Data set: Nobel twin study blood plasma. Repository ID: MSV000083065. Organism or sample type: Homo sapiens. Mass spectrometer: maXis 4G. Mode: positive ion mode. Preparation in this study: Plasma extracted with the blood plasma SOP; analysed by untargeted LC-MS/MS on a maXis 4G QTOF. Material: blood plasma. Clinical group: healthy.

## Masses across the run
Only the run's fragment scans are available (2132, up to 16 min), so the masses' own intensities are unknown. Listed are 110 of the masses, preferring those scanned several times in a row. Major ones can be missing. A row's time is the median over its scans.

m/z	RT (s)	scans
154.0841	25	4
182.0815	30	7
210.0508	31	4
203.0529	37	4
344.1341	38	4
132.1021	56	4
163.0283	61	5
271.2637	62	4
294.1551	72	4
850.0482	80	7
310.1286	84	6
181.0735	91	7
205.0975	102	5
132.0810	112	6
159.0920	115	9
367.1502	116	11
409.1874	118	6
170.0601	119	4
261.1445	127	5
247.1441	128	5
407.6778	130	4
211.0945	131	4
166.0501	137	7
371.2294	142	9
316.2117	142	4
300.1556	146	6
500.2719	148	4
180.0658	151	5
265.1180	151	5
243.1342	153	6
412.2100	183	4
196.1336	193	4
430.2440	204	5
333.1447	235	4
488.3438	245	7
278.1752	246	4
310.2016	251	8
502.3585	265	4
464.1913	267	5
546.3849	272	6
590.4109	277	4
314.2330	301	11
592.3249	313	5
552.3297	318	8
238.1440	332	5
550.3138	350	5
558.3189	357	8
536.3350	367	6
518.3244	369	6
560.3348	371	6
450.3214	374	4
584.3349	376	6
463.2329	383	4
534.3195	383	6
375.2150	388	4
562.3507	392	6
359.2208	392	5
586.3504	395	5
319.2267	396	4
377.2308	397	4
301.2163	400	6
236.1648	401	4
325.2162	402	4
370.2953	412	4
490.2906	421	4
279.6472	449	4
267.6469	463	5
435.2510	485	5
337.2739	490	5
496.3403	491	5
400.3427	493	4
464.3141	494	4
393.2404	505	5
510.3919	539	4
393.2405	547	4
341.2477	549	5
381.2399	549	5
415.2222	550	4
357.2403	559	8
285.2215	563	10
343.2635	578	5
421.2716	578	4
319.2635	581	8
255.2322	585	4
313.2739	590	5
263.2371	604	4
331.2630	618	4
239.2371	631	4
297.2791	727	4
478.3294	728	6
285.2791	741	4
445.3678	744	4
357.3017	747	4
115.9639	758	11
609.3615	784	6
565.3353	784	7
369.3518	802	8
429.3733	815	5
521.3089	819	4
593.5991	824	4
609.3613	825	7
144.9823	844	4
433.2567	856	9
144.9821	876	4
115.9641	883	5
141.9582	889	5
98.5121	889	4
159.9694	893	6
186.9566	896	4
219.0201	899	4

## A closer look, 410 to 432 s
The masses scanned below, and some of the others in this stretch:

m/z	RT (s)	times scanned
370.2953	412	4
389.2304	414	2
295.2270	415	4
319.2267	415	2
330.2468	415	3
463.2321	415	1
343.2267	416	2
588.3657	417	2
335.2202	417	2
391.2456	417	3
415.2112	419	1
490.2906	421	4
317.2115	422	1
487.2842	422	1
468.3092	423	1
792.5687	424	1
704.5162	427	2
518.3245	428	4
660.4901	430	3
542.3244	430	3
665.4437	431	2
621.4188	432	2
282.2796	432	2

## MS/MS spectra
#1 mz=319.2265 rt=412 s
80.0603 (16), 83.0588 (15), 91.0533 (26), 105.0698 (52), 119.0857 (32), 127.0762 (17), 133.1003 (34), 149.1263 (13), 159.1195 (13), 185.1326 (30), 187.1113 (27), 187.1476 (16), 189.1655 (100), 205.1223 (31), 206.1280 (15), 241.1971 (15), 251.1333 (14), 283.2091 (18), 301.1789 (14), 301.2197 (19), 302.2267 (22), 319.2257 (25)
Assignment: Fragments: 133.1003 C10H13+, 105.0698 C8H9+. Ion formula probably C20H31O3+.

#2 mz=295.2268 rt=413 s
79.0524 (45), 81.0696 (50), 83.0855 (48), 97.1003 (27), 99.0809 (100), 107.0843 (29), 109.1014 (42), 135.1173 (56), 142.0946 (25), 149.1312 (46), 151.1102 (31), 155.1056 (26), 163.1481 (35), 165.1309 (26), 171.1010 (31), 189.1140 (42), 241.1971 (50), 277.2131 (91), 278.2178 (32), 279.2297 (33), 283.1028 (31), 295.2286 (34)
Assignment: Composition C18H31O3+; not identified further.

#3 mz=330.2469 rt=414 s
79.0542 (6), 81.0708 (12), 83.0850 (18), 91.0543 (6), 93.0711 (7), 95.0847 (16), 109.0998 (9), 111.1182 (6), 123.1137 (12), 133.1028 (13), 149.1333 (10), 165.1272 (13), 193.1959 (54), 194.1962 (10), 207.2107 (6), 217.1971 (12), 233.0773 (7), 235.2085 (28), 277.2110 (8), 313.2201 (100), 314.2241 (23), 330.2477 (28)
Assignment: Precursor loses NH3 to 313.2201. Ion formula probably C18H36NO2S+. This scan alone may not settle the call. Estimated probability 0.87.

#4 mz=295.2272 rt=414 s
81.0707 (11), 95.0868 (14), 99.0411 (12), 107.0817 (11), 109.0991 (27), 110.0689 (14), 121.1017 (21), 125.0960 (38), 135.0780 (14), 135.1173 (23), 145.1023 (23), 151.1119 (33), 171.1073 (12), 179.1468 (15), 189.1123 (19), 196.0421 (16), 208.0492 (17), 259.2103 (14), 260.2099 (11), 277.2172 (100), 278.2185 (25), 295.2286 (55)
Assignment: Precursor loses H2O to 277.2172. Composition C18H31O3+; not identified further.

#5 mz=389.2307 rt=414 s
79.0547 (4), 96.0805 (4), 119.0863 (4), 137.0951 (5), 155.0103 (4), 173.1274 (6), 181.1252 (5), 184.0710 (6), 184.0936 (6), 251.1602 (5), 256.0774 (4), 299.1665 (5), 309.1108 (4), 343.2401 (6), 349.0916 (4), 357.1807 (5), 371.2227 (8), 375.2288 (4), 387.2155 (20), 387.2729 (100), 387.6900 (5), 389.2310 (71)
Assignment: Ion formula probably C21H34NaO5+. This scan alone may not settle the call.

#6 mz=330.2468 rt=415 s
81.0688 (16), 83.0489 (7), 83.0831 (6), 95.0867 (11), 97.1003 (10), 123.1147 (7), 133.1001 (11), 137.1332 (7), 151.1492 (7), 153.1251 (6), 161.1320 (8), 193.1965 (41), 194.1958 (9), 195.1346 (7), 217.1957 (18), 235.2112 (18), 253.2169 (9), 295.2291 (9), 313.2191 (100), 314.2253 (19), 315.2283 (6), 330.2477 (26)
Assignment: Precursor loses NH3 to 313.2191. Ion formula probably C18H36NO2S+. This scan alone may not settle the call. Estimated probability 0.87.

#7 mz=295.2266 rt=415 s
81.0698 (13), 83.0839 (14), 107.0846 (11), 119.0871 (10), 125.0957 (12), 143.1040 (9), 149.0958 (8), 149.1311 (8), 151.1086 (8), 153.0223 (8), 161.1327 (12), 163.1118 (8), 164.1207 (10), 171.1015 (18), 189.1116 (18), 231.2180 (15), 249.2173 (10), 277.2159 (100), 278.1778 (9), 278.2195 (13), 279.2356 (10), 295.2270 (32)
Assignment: Fragment formulas: 277.2159 C18H29O2+, 171.1015 C9H15O3+. Composition C18H31O3+; not identified further. Estimated probability 1.00.

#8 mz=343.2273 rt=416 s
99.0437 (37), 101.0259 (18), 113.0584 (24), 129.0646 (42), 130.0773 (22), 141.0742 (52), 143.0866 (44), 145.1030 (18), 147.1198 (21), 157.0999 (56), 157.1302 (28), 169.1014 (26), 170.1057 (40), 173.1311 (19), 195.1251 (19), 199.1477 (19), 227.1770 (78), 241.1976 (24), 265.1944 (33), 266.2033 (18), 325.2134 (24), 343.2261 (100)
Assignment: Fragment formulas: 143.0866 C11H11+, 99.0437 C5H7O2+. Ion formula probably C22H31O3+.

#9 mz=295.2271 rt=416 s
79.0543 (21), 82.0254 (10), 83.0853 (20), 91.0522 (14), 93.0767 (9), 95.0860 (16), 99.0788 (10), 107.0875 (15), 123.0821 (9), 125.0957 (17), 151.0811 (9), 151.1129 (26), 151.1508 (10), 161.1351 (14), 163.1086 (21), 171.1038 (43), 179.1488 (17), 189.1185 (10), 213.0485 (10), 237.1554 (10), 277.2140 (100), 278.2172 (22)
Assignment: Composition C18H31O3+; not identified further.

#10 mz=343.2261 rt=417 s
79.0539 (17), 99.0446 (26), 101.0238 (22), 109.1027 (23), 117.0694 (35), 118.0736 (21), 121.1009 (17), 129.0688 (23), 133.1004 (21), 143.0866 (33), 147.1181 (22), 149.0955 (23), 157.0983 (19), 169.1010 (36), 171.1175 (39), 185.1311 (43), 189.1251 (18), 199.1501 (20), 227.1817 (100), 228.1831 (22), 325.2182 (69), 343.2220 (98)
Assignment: Small ions: 171.1175 C13H15+, 169.1010 C13H13+, 117.0694 C9H9+, 101.0238 C4H5O3+, 99.0446 C5H7O2+.

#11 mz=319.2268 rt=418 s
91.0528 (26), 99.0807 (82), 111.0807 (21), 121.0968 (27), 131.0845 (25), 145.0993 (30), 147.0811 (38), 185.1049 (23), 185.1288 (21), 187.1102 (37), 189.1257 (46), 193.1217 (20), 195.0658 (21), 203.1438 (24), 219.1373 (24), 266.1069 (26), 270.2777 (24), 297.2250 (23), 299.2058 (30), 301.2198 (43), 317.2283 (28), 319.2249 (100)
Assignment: Small ions: 111.0807 C7H11O+, 99.0807 C6H11O+.

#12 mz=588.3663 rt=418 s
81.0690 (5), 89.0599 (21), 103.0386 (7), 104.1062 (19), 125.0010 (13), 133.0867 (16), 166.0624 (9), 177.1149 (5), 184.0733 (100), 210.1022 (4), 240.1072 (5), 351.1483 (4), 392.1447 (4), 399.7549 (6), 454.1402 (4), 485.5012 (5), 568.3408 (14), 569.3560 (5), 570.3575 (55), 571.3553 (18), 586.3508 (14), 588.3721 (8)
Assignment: Assigned ions: 570.3575 C30H53NO7P+, 184.0733 C5H15NO4P+, 166.0624 C5H13NO3P+, 104.1062 C5H14NO+, 103.0386 C4H7O3+, 81.0690 C6H9+. Likely the lipid PC 22:3 (C30H54NO8P, [M+H]+). Estimated probability 0.83.

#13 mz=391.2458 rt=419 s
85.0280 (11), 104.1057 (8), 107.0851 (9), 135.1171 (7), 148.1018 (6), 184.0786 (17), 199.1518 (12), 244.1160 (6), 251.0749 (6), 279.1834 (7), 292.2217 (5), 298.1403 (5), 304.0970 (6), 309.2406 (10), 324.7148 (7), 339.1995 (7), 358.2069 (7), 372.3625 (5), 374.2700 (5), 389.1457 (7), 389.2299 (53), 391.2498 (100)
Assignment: Small ions: 135.1171 C10H15+, 107.0851 C8H11+, 85.0280 C4H5O2+.

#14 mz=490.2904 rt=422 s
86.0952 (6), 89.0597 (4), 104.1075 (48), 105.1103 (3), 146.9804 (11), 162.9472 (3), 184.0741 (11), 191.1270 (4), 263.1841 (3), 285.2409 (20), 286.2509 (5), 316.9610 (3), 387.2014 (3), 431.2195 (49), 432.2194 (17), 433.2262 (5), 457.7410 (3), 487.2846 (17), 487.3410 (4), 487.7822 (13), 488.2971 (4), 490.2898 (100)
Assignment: Fragment formulas: 191.1270 C9H19O4+, 104.1075 C5H14NO+, 89.0597 C4H9O2+. A weak lead: LPC 14:0, C22H46NO7P, [M+Na]+.

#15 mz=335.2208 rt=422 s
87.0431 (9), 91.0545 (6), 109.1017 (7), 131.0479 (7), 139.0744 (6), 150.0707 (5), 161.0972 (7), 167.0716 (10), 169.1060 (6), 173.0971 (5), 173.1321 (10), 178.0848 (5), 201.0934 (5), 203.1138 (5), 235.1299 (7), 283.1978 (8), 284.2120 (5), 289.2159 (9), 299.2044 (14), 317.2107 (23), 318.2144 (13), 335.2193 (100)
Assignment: Precursor loses H2O to 317.2107, CH2O2 to 289.2159. Small ions: 173.1321 C13H17+, 109.1017 C8H13+, 91.0545 C7H7+. Possible markers: 91.0545 (benzyl or tropylium).

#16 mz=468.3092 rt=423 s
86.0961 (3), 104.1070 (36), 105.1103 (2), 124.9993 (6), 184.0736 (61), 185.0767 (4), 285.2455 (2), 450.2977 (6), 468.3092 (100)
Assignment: Elutes with scan 14, and together they fit one molecule, C22H46NO7P, as [M+Na]+ there and [M+H]+ here. Lipid: LPC 14:0 (C22H46NO7P, [M+H]+).

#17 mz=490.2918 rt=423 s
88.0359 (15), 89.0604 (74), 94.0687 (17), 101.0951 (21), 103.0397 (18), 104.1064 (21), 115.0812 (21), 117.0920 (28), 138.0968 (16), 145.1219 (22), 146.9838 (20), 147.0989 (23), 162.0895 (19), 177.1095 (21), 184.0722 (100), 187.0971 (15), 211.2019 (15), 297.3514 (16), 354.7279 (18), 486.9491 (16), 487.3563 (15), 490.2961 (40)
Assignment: Appears at about the same time as scan 16, and together they fit one molecule, C22H46NO7P, as [M+H]+ there and [M+Na]+ here. The ion is then C22H46NNaO7P+.

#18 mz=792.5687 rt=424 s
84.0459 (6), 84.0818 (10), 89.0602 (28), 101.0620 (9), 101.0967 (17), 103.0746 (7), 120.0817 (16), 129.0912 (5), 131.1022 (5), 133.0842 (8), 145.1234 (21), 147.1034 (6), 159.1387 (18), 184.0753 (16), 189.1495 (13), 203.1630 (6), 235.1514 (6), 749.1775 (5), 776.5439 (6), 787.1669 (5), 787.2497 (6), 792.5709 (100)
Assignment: Small ions: 129.0912 C7H13O2+, 101.0967 C6H13O+, 89.0602 C4H9O2+. Possible markers: 89.0602 (polyethylene glycol unit).

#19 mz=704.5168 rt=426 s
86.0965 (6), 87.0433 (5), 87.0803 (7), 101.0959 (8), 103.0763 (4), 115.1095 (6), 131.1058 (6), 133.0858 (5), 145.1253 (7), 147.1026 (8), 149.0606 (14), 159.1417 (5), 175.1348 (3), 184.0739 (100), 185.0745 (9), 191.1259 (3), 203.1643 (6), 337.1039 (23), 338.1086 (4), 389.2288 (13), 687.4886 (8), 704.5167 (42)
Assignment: Small ions: 101.0959 C6H13O+, 87.0803 C5H11O+, 86.0965 C5H12N+.

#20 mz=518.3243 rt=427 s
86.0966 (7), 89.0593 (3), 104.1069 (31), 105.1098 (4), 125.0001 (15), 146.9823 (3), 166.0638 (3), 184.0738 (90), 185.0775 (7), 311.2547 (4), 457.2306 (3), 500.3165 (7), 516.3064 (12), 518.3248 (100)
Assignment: Ion C26H49NO7P+, likely [M+H]+ of C26H48NO7P; structure open. Estimated probability 0.87. Class: Glycerophospholipids.

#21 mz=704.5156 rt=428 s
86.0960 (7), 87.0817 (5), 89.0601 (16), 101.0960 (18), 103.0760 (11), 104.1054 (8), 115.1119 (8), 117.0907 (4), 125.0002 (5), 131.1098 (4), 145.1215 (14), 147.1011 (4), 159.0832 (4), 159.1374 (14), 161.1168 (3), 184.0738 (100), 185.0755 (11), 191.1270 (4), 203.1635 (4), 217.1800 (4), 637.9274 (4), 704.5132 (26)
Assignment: Small ions: 115.1119 C7H15O+, 101.0960 C6H13O+, 89.0601 C4H9O2+, 86.0960 C5H12N+. Possible markers: 89.0601 (polyethylene glycol unit).

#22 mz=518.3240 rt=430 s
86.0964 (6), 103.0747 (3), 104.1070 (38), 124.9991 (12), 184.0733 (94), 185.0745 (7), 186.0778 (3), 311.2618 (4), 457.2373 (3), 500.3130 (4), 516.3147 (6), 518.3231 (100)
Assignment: Ion C26H49NO7P+, likely [M+H]+ of C26H48NO7P; structure open. Estimated probability 0.86. Class: Glycerophospholipids.

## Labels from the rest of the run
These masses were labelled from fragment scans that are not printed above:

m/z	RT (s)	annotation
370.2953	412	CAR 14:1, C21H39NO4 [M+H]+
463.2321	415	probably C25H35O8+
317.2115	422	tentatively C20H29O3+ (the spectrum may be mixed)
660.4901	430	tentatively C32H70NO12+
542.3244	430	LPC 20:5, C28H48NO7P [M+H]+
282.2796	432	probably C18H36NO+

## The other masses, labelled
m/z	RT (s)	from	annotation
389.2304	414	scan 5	tentatively C21H34NaO5+
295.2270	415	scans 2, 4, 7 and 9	probably C18H31O3+
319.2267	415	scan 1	tentatively C20H31O3+
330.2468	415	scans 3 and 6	tentatively C18H36NO2S+
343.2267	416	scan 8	tentatively C22H31O3+
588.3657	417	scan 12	likely PC 22:3, C30H54NO8P [M+H]+
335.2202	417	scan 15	no label
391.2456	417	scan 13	no label
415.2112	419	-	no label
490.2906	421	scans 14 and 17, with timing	probably [M+Na]+ of the molecule that gives 468.3092 (LPC 14:0)
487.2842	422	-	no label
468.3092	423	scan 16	LPC 14:0, C22H46NO7P [M+H]+
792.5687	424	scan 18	no label
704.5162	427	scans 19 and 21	no label
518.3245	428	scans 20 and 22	probably C26H48NO7P [M+H]+
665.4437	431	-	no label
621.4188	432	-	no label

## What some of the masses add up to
- At 423 s, 2 masses probably come from one molecule, LPC 14:0 (C22H46NO7P): 468.3092 [M+H]+ and 490.2906 [M+Na]+.